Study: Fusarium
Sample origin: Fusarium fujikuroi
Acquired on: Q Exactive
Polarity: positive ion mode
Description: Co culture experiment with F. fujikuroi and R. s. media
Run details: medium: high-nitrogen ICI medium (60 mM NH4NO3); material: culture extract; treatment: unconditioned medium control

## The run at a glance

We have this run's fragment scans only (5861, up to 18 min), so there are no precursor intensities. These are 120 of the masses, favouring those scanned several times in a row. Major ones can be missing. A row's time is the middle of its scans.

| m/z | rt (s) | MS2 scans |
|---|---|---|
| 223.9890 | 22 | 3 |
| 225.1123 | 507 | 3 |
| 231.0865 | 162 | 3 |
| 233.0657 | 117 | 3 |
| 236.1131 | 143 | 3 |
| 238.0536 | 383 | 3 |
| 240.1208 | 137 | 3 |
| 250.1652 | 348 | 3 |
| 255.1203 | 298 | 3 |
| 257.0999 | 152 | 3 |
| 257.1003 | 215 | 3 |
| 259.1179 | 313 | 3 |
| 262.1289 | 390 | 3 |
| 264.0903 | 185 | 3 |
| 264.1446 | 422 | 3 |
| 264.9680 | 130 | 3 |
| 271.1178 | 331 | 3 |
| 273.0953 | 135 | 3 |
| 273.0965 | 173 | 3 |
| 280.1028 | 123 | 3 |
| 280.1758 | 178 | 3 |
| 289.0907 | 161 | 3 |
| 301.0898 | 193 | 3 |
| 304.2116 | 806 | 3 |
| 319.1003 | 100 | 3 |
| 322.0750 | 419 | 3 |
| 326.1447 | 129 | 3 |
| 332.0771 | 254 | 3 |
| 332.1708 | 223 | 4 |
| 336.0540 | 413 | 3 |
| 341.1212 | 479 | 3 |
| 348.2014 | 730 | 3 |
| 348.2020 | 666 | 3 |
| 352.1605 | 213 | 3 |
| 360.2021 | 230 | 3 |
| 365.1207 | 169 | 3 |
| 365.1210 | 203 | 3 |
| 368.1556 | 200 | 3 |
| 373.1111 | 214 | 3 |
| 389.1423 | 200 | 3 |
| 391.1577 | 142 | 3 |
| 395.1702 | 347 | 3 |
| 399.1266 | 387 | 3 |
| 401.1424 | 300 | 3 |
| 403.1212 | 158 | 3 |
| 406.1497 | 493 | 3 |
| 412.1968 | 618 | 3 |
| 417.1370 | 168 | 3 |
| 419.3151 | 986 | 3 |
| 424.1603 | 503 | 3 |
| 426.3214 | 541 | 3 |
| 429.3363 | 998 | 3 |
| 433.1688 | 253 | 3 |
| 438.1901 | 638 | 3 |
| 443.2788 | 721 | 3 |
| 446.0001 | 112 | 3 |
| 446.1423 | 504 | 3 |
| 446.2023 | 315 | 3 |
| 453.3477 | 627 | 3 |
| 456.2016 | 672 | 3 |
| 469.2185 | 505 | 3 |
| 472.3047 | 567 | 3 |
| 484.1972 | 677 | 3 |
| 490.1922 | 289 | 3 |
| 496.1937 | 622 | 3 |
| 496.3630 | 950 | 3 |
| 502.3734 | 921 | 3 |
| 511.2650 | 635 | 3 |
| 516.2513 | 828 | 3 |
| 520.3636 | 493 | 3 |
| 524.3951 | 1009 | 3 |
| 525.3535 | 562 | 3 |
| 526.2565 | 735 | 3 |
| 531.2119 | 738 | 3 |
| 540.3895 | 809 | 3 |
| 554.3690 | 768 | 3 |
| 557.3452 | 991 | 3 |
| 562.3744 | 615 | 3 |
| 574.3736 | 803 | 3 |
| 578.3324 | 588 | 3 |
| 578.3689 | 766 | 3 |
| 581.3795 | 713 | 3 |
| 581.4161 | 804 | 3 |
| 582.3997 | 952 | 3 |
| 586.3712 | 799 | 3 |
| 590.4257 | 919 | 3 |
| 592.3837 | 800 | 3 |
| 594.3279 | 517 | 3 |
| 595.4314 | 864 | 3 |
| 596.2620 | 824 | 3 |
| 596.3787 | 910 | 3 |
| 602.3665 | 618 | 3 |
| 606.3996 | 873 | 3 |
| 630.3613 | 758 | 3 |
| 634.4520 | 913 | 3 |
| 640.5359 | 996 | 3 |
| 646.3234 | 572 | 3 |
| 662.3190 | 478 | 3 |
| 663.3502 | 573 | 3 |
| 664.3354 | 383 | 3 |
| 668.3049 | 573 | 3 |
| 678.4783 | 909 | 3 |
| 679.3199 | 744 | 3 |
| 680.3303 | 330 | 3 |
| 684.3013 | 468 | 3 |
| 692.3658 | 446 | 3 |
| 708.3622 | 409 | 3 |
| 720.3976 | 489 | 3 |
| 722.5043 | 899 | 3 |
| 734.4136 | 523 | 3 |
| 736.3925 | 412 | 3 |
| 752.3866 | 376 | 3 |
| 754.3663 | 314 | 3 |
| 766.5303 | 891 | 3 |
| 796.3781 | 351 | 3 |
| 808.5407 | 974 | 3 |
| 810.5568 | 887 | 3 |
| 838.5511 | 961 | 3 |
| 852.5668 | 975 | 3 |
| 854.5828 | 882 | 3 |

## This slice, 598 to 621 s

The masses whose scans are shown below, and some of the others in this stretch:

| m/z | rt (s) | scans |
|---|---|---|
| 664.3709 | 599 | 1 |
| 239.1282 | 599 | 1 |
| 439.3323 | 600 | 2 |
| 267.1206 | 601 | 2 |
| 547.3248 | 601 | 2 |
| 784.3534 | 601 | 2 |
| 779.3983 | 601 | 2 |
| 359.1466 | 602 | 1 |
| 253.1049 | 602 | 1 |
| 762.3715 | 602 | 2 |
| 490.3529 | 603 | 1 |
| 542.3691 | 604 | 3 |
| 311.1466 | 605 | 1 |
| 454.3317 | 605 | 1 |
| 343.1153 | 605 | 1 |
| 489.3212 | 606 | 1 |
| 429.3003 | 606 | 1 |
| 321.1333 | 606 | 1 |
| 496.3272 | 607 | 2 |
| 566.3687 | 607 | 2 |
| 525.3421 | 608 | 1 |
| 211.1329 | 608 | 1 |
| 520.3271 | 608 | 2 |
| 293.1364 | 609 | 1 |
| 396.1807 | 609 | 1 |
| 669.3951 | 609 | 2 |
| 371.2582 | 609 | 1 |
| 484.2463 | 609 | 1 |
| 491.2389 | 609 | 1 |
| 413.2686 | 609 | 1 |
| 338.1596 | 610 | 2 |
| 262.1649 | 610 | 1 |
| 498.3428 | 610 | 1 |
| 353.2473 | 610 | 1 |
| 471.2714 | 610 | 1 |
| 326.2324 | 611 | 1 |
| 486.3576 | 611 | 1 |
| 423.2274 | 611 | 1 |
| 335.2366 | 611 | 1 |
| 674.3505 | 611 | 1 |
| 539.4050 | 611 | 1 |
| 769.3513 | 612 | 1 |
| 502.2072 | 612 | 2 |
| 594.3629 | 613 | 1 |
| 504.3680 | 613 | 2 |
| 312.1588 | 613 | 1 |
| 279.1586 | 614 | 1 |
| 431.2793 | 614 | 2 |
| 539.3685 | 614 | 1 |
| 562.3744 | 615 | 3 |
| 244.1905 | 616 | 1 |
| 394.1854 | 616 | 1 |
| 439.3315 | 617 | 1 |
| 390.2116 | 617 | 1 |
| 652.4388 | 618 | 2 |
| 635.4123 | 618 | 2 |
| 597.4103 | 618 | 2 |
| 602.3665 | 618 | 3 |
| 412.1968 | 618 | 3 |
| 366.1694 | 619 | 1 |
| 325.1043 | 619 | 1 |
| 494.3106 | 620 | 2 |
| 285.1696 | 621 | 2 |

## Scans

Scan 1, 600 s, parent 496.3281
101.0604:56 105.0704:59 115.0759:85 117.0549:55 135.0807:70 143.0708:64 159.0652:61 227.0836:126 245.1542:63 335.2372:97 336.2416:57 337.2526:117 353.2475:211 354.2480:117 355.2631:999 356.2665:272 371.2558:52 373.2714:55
Tentative composition C27H46NO7+. A better scan would help confirm this.
Assigned peaks:
- 355.2631 C24H35O2+
- 354.2480 C16H36NO7+
- 353.2475 C24H33O2+
- 337.2526 C24H33O+
- 335.2372 C24H31O+
- 245.1542 C16H21O2+
- 159.0652 C7H11O4+
- 135.0807 C9H11O+
- 117.0549 C5H9O3+
- 115.0759 C6H11O2+
- 105.0704 C8H9+
- 101.0604 C5H9O2+
Possible structures for C27H42O7 [M+NH4]+ (probability):
- CC(=O)C(=O)OC1CCC2(C)C(C1)CC(O)C1C2CC(O)C2(C)C(C(C)CCC(=O)O)CCC12 22%
- something else 78%

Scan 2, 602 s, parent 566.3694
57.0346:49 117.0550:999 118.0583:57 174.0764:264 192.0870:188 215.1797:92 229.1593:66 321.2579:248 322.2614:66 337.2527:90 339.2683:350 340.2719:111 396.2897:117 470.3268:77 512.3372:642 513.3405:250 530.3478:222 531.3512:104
Likely formula C31H51NO8 ([M+H]+, ion C31H52NO8+). Class: Steroids and steroid derivatives.
Assigned peaks:
- 530.3478 C31H48NO6+ loss of 2 H2O
- 512.3372 C31H46NO5+ loss of 3 H2O
- 470.3268 C29H44NO4+
- 396.2897 C23H40O5+•
- 339.2683 C24H35O+
- 229.1593 C16H21O+
- 215.1797 C16H23+
- 192.0870 C7H14NO5+
- 174.0764 C7H12NO4+
- 117.0550 C5H9O3+
- 57.0346 C3H5O+

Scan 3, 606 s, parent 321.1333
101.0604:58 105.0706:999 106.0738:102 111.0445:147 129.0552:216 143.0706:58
Likely formula C17H20O6 ([M+H]+, ion C17H21O6+).
Assigned peaks:
- 129.0552 C6H9O3+
- 111.0445 C6H7O2+
- 105.0706 C8H9+
- 101.0604 C5H9O2+

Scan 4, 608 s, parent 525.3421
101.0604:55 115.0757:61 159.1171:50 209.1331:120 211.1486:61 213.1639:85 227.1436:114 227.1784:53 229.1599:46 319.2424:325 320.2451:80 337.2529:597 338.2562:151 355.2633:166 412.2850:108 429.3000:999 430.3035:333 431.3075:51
Likely formula C29H48O8 ([M+H]+, ion C29H49O8+). Much of the strong signal is not assigned to this ion.

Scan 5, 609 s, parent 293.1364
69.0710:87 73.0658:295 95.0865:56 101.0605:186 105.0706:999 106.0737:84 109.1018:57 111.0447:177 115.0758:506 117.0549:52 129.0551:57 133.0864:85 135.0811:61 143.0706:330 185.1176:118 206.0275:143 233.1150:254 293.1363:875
Likely formula C14H22O5 ([M+Na]+, ion C14H22NaO5+). A better scan would help confirm this.
Assigned peaks:
- 293.1363 precursor
- 233.1150 C12H18NaO3+ loss of C2H4O2
- 185.1176 C10H17O3+
- 135.0811 C9H11O+
- 133.0864 C6H13O3+
- 129.0551 C6H9O3+
- 117.0549 C5H9O3+
- 115.0758 C6H11O2+
- 111.0447 C6H7O2+
- 109.1018 C8H13+
- 105.0706 C8H9+
- 101.0605 C5H9O2+
- 95.0865 C7H11+
- 73.0658 C4H9O+
- 69.0710 C5H9+

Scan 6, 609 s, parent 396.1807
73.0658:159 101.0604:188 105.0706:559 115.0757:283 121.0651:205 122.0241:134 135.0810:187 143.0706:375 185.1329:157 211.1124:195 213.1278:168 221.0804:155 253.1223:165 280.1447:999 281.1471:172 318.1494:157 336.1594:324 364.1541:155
Tentative composition C23H26NO5+.
Assigned peaks:
- 364.1541 C22H22NO4+ loss of CH4O
- 336.1594 C21H22NO3+ loss of C2H4O2
- 318.1494 C21H20NO2+ loss of C2H6O3
- 253.1223 C17H17O2+
- 221.0804 C12H13O4+
- 213.1278 C15H17O+
- 211.1124 C15H15O+
- 185.1329 C14H17+
- 135.0810 C9H11O+
- 122.0241 C6H4NO2+
- 121.0651 C8H9O+
- 115.0757 C6H11O2+
- 105.0706 C8H9+
- 101.0604 C5H9O2+
- 73.0658 C4H9O+

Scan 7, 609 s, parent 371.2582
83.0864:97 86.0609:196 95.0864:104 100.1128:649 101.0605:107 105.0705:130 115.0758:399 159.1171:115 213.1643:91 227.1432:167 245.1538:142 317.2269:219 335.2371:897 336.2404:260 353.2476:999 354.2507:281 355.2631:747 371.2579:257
Likely formula C24H38O5 ([M+H-2H2O]+, ion C24H35O3+). Class: Steroids and steroid derivatives.
Assigned peaks:
- 371.2579 precursor
- 353.2476 C24H33O2+ loss of H2O
- 335.2371 C24H31O+ loss of 2 H2O
- 317.2269 C24H29+ loss of 3 H2O
- 245.1538 C16H21O2+
- 227.1432 C16H19O+
- 213.1643 C16H21+
- 159.1171 C12H15+
- 115.0758 C6H11O2+
- 105.0705 C8H9+
- 101.0605 C5H9O2+
- 95.0864 C7H11+
- 83.0864 C6H11+
Possible structures for C24H38O5 [M+H-2H2O]+ (probability):
- 7-Ketodeoxycholic acid, CC(CCC(=O)O)C1CCC2C3C(=O)CC4CC(O)CCC4(C)C3CC(O)C12C 12%
- something else 88%

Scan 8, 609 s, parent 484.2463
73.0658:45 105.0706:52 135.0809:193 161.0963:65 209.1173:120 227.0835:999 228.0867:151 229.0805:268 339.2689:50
Likely formula C25H35ClO6 ([M+NH4]+, ion C25H39ClNO6+).
Assigned peaks:
- 339.2689 C24H35O+
- 227.0835 C12H16ClO2+
- 209.1173 C12H17O3+
- 161.0963 C11H13O+
- 135.0809 C9H11O+
- 105.0706 C8H9+
- 73.0658 C4H9O+
Possible structures for C25H35ClO6 [M+NH4]+ (probability):
- CC(C)(c1ccc(OCC(O)CCl)cc1)c1ccc(OCC(O)COCCCCO)cc1 26%
- COCC(C)OCC(O)COc1ccc(C(C)(C)c2ccc(OCC(O)CCl)cc2)cc1 (in silico) 13%
- something else 61%

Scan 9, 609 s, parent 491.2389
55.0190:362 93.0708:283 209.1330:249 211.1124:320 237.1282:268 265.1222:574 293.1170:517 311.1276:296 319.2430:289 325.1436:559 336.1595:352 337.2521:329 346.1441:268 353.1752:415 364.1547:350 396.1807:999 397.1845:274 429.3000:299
Tentative composition C25H35N2O8+.
Assigned peaks:
- 396.1807 C23H26NO5+
- 364.1547 C22H22NO4+
- 353.1752 C22H25O4+
- 346.1441 C22H20NO3+
- 337.2521 C24H33O+
- 325.1436 C20H21O4+
- 319.2430 C24H31+
- 311.1276 C19H19O4+
- 265.1222 C18H17O2+
- 237.1282 C17H17O+
- 211.1124 C15H15O+
- 209.1330 C16H17+
- 93.0708 C7H9+

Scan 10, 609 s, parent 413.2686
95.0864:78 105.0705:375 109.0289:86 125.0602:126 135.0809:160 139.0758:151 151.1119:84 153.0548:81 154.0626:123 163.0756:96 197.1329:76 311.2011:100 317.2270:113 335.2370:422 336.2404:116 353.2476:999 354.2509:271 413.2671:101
Tentatively CC(=O)OC1CCC2(C)C(CCC3C2CC(=O)C2(C)C3CC3CC(C)=CC(=O)C32)C1 or a related isomer (C26H36O4, [M+H]+). Class: Steroids and steroid derivatives.
Assigned peaks:
- 413.2671 precursor
- 353.2476 C24H33O2+ loss of C2H4O2
- 335.2370 C24H31O+ loss of C2H6O3
- 317.2270 C24H29+
- 311.2011 C21H27O2+
- 197.1329 C15H17+
- 163.0756 C10H11O2+
- 154.0626 C8H10O3+•
- 153.0548 C8H9O3+
- 151.1119 C10H15O+
- 139.0758 C8H11O2+
- 135.0809 C9H11O+
- 125.0602 C7H9O2+
- 109.0289 C6H5O2+
- 105.0705 C8H9+
- 95.0864 C7H11+
Possible structures for C26H36O4 [M+H]+ (probability):
- CC(=O)OC1CCC2(C)C(CCC3C2CC(=O)C2(C)C3CC3CC(C)=CC(=O)C32)C1 16%
- something else 84%

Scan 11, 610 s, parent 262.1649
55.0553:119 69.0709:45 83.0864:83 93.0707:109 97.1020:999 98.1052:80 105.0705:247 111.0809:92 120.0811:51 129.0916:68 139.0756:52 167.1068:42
Likely formula C12H20O5 ([M+NH4]+, ion C12H24NO5+).
Assigned peaks:
- 167.1068 C10H15O2+
- 139.0756 C8H11O2+
- 129.0916 C7H13O2+
- 111.0809 C7H11O+
- 105.0705 C8H9+
- 97.1020 C7H13+
- 93.0707 C7H9+
- 83.0864 C6H11+
- 69.0709 C5H9+
- 55.0553 C4H7+

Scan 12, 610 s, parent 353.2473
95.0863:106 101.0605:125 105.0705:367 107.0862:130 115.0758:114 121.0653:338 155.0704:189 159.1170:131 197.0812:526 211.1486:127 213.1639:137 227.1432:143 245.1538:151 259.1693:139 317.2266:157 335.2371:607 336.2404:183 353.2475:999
Ion formula C24H33O2+; adduct and structure open.
Assigned peaks:
- 353.2475 precursor
- 335.2371 C24H31O+ loss of H2O
- 317.2266 C24H29+ loss of 2 H2O
- 259.1693 C17H23O2+ loss of C7H10
- 245.1538 C16H21O2+
- 227.1432 C16H19O+
- 213.1639 C16H21+
- 211.1486 C16H19+
- 159.1170 C12H15+
- 121.0653 C8H9O+
- 115.0758 C6H11O2+
- 107.0862 C8H11+
- 105.0705 C8H9+
- 101.0605 C5H9O2+
- 95.0863 C7H11+

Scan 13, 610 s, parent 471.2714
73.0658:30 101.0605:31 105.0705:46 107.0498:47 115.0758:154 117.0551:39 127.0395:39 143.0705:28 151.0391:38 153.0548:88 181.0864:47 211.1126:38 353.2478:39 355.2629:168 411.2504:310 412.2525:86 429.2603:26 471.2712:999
Likely formula C26H40O6 ([M+Na]+, ion C26H40NaO6+).
Assigned peaks:
- 471.2712 precursor
- 429.2603 C24H38NaO5+ loss of C2H2O
- 411.2504 C24H36NaO4+ loss of C2H4O2
- 211.1126 C15H15O+
- 181.0864 C10H13O3+
- 153.0548 C8H9O3+
- 151.0391 C8H7O3+
- 127.0395 C6H7O3+
- 117.0551 C5H9O3+
- 115.0758 C6H11O2+
- 107.0498 C7H7O+
- 105.0705 C8H9+
- 101.0605 C5H9O2+
- 73.0658 C4H9O+

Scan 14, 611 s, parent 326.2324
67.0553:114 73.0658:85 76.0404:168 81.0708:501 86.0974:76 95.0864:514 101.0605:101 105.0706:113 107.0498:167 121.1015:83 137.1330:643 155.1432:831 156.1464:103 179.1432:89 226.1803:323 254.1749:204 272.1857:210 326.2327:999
Likely formula C18H31NO4 ([M+H]+, ion C18H32NO4+).
Assigned peaks:
- 326.2327 precursor
- 272.1857 C14H26NO4+ loss of C4H6
- 254.1749 C14H24NO3+ loss of C4H8O
- 226.1803 C13H24NO2+
- 179.1432 C12H19O+
- 155.1432 C10H19O+
- 137.1330 C10H17+
- 121.1015 C9H13+
- 107.0498 C7H7O+
- 105.0706 C8H9+
- 101.0605 C5H9O2+
- 95.0864 C7H11+
- 86.0974 C5H12N+
- 81.0708 C6H9+
- 76.0404 C2H6NO2+
- 73.0658 C4H9O+
- 67.0553 C5H7+

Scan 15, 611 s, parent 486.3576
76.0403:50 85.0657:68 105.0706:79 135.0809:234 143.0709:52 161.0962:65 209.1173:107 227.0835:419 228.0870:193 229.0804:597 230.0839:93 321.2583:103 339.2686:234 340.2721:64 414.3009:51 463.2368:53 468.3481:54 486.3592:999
Tentative composition C30H48NO4+. This ion alone may not settle the call.

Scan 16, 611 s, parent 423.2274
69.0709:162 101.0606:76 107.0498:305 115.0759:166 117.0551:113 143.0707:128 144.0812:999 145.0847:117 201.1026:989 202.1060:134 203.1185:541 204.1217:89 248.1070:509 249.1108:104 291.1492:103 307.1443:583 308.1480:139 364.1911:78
Likely formula C25H30N2O4 ([M+H]+, ion C25H31N2O4+).
Assigned peaks:
- 364.1911 C23H26NO3+ loss of C2H5NO
- 307.1443 C19H19N2O2+
- 291.1492 C19H19N2O+
- 248.1070 C17H14NO+
- 203.1185 C12H15N2O+
- 201.1026 C12H13N2O+
- 144.0812 C10H10N+
- 117.0551 C5H9O3+
- 115.0759 C6H11O2+
- 107.0498 C7H7O+
- 101.0606 C5H9O2+
- 69.0709 C5H9+

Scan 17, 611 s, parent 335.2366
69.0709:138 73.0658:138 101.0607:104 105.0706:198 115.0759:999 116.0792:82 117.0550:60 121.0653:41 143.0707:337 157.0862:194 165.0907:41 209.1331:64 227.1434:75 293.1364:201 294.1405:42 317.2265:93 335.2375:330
Ion formula C24H31O+; adduct and structure open. May be an in-source fragment. Much of the strong signal is not assigned to this ion.

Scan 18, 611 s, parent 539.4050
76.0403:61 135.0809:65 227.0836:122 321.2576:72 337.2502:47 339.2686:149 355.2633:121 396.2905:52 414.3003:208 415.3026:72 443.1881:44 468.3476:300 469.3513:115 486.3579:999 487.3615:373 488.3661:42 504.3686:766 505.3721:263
Likely formula C30H51NO6 ([M+NH4]+, ion C30H55N2O6+). Class: Steroids and steroid derivatives.
Assigned peaks:
- 504.3686 C30H50NO5+ loss of H2O + NH3
- 486.3579 C30H48NO4+ loss of 2 H2O + NH3
- 468.3476 C30H46NO3+
- 337.2502 C19H33N2O3+
- 135.0809 C9H11O+
- 76.0403 C2H6NO2+

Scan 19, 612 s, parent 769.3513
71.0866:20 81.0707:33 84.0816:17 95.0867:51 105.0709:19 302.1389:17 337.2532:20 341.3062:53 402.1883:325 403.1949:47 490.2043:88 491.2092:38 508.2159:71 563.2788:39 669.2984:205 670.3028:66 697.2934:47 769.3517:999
By mass alone: 105.0709 C8H9+, 84.0816 C5H10N+, 81.0707 C6H9+. Formula: undetermined. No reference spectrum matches.

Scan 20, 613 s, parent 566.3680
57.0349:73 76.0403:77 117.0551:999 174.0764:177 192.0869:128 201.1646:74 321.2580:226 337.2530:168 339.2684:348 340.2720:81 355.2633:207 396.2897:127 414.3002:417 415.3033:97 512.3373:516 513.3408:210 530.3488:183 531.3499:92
Likely formula C31H51NO8 ([M+H]+, ion C31H52NO8+). Class: Steroids and steroid derivatives.
Assigned peaks:
- 530.3488 C31H48NO6+ loss of 2 H2O
- 512.3373 C31H46NO5+ loss of 3 H2O
- 414.3002 C26H40NO3+
- 396.2897 C23H40O5+•
- 355.2633 C24H35O2+
- 339.2684 C24H35O+
- 201.1646 C15H21+
- 192.0869 C7H14NO5+
- 174.0764 C7H12NO4+
- 117.0551 C5H9O3+
- 76.0403 C2H6NO2+

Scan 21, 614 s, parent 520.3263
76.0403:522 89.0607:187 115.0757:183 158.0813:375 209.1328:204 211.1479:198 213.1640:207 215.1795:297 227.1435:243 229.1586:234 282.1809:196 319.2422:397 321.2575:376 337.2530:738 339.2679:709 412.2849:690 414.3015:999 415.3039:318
Likely formula C29H45NO7 ([M+H]+, ion C29H46NO7+). Class: Steroids and steroid derivatives.
Assigned peaks:
- 414.3015 C26H40NO3+
- 412.2849 C26H38NO3+
- 339.2679 C24H35O+
- 337.2530 C24H33O+
- 321.2575 C24H33+
- 229.1586 C16H21O+
- 227.1435 C16H19O+
- 215.1795 C16H23+
- 213.1640 C16H21+
- 211.1479 C16H19+
- 209.1328 C16H17+
- 158.0813 C7H12NO3+
- 115.0757 C6H11O2+
- 76.0403 C2H6NO2+

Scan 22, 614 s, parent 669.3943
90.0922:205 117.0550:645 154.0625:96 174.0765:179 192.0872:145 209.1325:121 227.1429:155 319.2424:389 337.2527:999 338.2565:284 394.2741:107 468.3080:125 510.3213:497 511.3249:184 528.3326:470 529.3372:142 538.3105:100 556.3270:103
Likely formula C34H53NO11 ([M+NH4]+, ion C34H57N2O11+).
Assigned peaks:
- 556.3270 C32H46NO7+
- 528.3326 C31H46NO6+
- 510.3213 C31H44NO5+
- 468.3080 C26H44O7+•
- 394.2741 C23H38O5+•
- 337.2527 C24H33O+
- 319.2424 C24H31+
- 227.1429 C16H19O+
- 209.1325 C16H17+
- 192.0872 C7H14NO5+
- 174.0765 C7H12NO4+
- 117.0550 C5H9O3+
- 90.0922 C4H12NO+

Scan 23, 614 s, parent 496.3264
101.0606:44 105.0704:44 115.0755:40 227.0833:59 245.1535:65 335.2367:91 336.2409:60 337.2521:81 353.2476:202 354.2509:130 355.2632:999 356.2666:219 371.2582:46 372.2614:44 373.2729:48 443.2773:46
Tentatively CC(=O)C(=O)OC1CCC2(C)C(C1)CC(O)C1C2CC(O)C2(C)C(C(C)CCC(=O)O)CCC12 or a related isomer (C27H42O7, [M+NH4]+). Class: Steroids and steroid derivatives.
Assigned peaks:
- 373.2729 C24H37O3+
- 371.2582 C24H35O3+
- 355.2632 C24H35O2+
- 354.2509 C16H36NO7+
- 353.2476 C24H33O2+
- 337.2521 C24H33O+
- 335.2367 C24H31O+
- 245.1535 C16H21O2+
- 115.0755 C6H11O2+
- 105.0704 C8H9+
- 101.0606 C5H9O2+
Possible structures for C27H42O7 [M+NH4]+ (probability):
- CC(=O)C(=O)OC1CCC2(C)C(C1)CC(O)C1C2CC(O)C2(C)C(C(C)CCC(=O)O)CCC12 23%
- COC(=O)CCC(C)C1CCC2C3C(OC=O)CC4CC(O)CCC4(C)C3CC(OC=O)C12C 3%
- something else 74%

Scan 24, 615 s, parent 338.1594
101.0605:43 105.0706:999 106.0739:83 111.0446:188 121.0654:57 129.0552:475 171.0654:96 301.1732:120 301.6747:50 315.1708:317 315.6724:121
Elutes with scan 3, and together they fit one molecule, C17H20O6, as [M+H]+ there and [M+NH4]+ here. So this ion is probably C17H24NO6+.
Assigned peaks:
- 171.0654 C8H11O4+
- 129.0552 C6H9O3+
- 121.0654 C8H9O+
- 111.0446 C6H7O2+
- 105.0706 C8H9+
- 101.0605 C5H9O2+

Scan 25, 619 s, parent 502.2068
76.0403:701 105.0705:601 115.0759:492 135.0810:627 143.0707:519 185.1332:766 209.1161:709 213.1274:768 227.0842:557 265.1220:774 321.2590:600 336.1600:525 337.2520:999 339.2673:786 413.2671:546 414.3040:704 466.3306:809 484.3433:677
Likely formula C26H31NO9 ([M+H]+, ion C26H32NO9+). A better scan would help confirm this.
Assigned peaks:
- 336.1600 C21H22NO3+
- 265.1220 C18H17O2+
- 213.1274 C15H17O+
- 185.1332 C14H17+
- 135.0810 C9H11O+
- 115.0759 C6H11O2+
- 105.0705 C8H9+
- 76.0403 C2H6NO2+

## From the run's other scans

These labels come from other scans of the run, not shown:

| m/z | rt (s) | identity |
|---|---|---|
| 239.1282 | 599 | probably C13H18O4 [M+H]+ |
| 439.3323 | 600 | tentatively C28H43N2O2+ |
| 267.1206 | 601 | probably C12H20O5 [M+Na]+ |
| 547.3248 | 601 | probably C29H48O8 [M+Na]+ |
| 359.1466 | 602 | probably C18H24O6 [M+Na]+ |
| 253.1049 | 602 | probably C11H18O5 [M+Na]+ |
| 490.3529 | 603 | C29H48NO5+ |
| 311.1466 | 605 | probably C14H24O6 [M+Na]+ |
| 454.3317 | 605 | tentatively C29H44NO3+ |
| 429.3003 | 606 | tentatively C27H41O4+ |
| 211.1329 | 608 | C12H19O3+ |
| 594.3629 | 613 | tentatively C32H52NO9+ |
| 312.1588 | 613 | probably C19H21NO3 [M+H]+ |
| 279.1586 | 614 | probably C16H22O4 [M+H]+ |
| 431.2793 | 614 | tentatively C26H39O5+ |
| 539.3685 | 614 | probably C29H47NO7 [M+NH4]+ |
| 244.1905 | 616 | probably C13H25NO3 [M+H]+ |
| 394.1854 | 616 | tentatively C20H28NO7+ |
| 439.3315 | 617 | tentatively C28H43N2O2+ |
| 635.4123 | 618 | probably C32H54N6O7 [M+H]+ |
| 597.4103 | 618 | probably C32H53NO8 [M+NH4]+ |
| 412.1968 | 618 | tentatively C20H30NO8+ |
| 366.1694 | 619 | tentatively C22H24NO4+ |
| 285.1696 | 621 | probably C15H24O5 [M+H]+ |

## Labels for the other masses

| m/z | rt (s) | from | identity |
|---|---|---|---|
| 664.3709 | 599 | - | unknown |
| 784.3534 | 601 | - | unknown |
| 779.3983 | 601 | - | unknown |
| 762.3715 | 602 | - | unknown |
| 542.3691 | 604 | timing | probably [M+NH4]+ of the molecule that gives 525.3421 (C29H48O8) |
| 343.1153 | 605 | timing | probably [M+Na]+ of the molecule that gives 321.1333 (C17H20O6) |
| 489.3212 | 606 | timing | probably [M+H-2H2O]+ of the molecule that gives 525.3421 (C29H48O8) |
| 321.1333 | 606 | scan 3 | probably C17H20O6 [M+H]+ |
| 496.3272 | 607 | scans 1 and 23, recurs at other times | tentatively CC(=O)C(=O)OC1CCC2(C)C(C1)CC(O)C1C2CC(O)C2(C)C(C(C)CCC(=O)O)CCC12 or an isomer, C27H42O7 [M+NH4]+ (perhaps background, or a peak's tail) |
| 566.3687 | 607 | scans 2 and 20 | probably C31H51NO8 [M+H]+ |
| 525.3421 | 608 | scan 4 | probably C29H48O8 [M+H]+ (the spectrum may be mixed) |
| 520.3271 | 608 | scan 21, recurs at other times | probably C29H45NO7 [M+H]+ (perhaps background, or a peak's tail) |
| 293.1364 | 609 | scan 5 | probably C14H22O5 [M+Na]+ |
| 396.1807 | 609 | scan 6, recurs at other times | tentatively C23H26NO5+ (perhaps background, or a peak's tail) |
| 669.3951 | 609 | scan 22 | probably C34H53NO11 [M+NH4]+ |
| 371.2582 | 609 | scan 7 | probably C24H38O5 [M+H-2H2O]+ |
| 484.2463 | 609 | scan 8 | probably C25H35ClO6 [M+NH4]+ |
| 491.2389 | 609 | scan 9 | tentatively C25H35N2O8+ |
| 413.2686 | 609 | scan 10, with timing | tentatively CC(=O)OC1CCC2(C)C(CCC3C2CC(=O)C2(C)C3CC3CC(C)=CC(=O)C32)C1 or an isomer, C26H36O4 [M+H]+, though it may just be [M+H-2H2O]+ of the molecule that gives 471.2714 (C26H40O6) |
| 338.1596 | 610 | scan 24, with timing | probably [M+NH4]+ of the molecule that gives 321.1333 (C17H20O6) |
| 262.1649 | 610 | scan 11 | probably C12H20O5 [M+NH4]+ |
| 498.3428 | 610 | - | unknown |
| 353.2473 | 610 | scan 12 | C24H33O2+ |
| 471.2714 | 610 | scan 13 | probably C26H40O6 [M+Na]+ |
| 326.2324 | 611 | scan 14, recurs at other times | probably C18H31NO4 [M+H]+ (perhaps background, or a peak's tail) |
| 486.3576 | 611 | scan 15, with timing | probably [M+H-2H2O]+ of the molecule that gives 539.4050 (C30H51NO6) |
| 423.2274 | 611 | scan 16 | probably C25H30N2O4 [M+H]+ |
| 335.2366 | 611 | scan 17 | probably C24H31O+ (the spectrum may be mixed) |
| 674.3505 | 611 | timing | probably [M+Na]+ of the molecule that gives 669.3951 (C34H53NO11) |
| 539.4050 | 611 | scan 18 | probably C30H51NO6 [M+NH4]+ |
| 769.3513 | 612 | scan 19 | unknown |
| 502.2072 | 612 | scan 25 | probably C26H31NO9 [M+H]+ |
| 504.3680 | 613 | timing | probably [M+H-H2O]+ of the molecule that gives 539.4050 (C30H51NO6) |
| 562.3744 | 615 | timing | probably [M+H-H2O]+ of the molecule that gives 597.4103 (C32H53NO8) |
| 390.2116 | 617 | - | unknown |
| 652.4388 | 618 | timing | probably [M+NH4]+ of the molecule that gives 635.4123 (C32H54N6O7) |
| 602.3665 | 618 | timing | probably [M+Na]+ of the molecule that gives 597.4103 (C32H53NO8) |
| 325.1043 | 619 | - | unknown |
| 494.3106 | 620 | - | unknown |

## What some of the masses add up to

- At 606 s, 3 masses probably come from one molecule, C17H20O6: 321.1333 [M+H]+, 343.1153 [M+Na]+ and 338.1596 [M+NH4]+.
- At 608 s, 3 masses probably come from one molecule, C29H48O8: 525.3421 [M+H]+, 542.3691 [M+NH4]+ and 489.3212 [M+H-2H2O]+.
- At 609 s, 2 masses probably come from one molecule, C34H53NO11: 669.3951 [M+NH4]+ and 674.3505 [M+Na]+.
- At 611 s, 3 masses probably come from one molecule, C30H51NO6: 539.4050 [M+NH4]+, 504.3680 [M+H-H2O]+ and 486.3576 [M+H-2H2O]+.
- At 618 s, 2 masses probably come from one molecule, C32H54N6O7: 635.4123 [M+H]+ and 652.4388 [M+NH4]+.
- At 618 s, 3 masses probably come from one molecule, C32H53NO8: 597.4103 [M+NH4]+, 602.3665 [M+Na]+ and 562.3744 [M+H-H2O]+.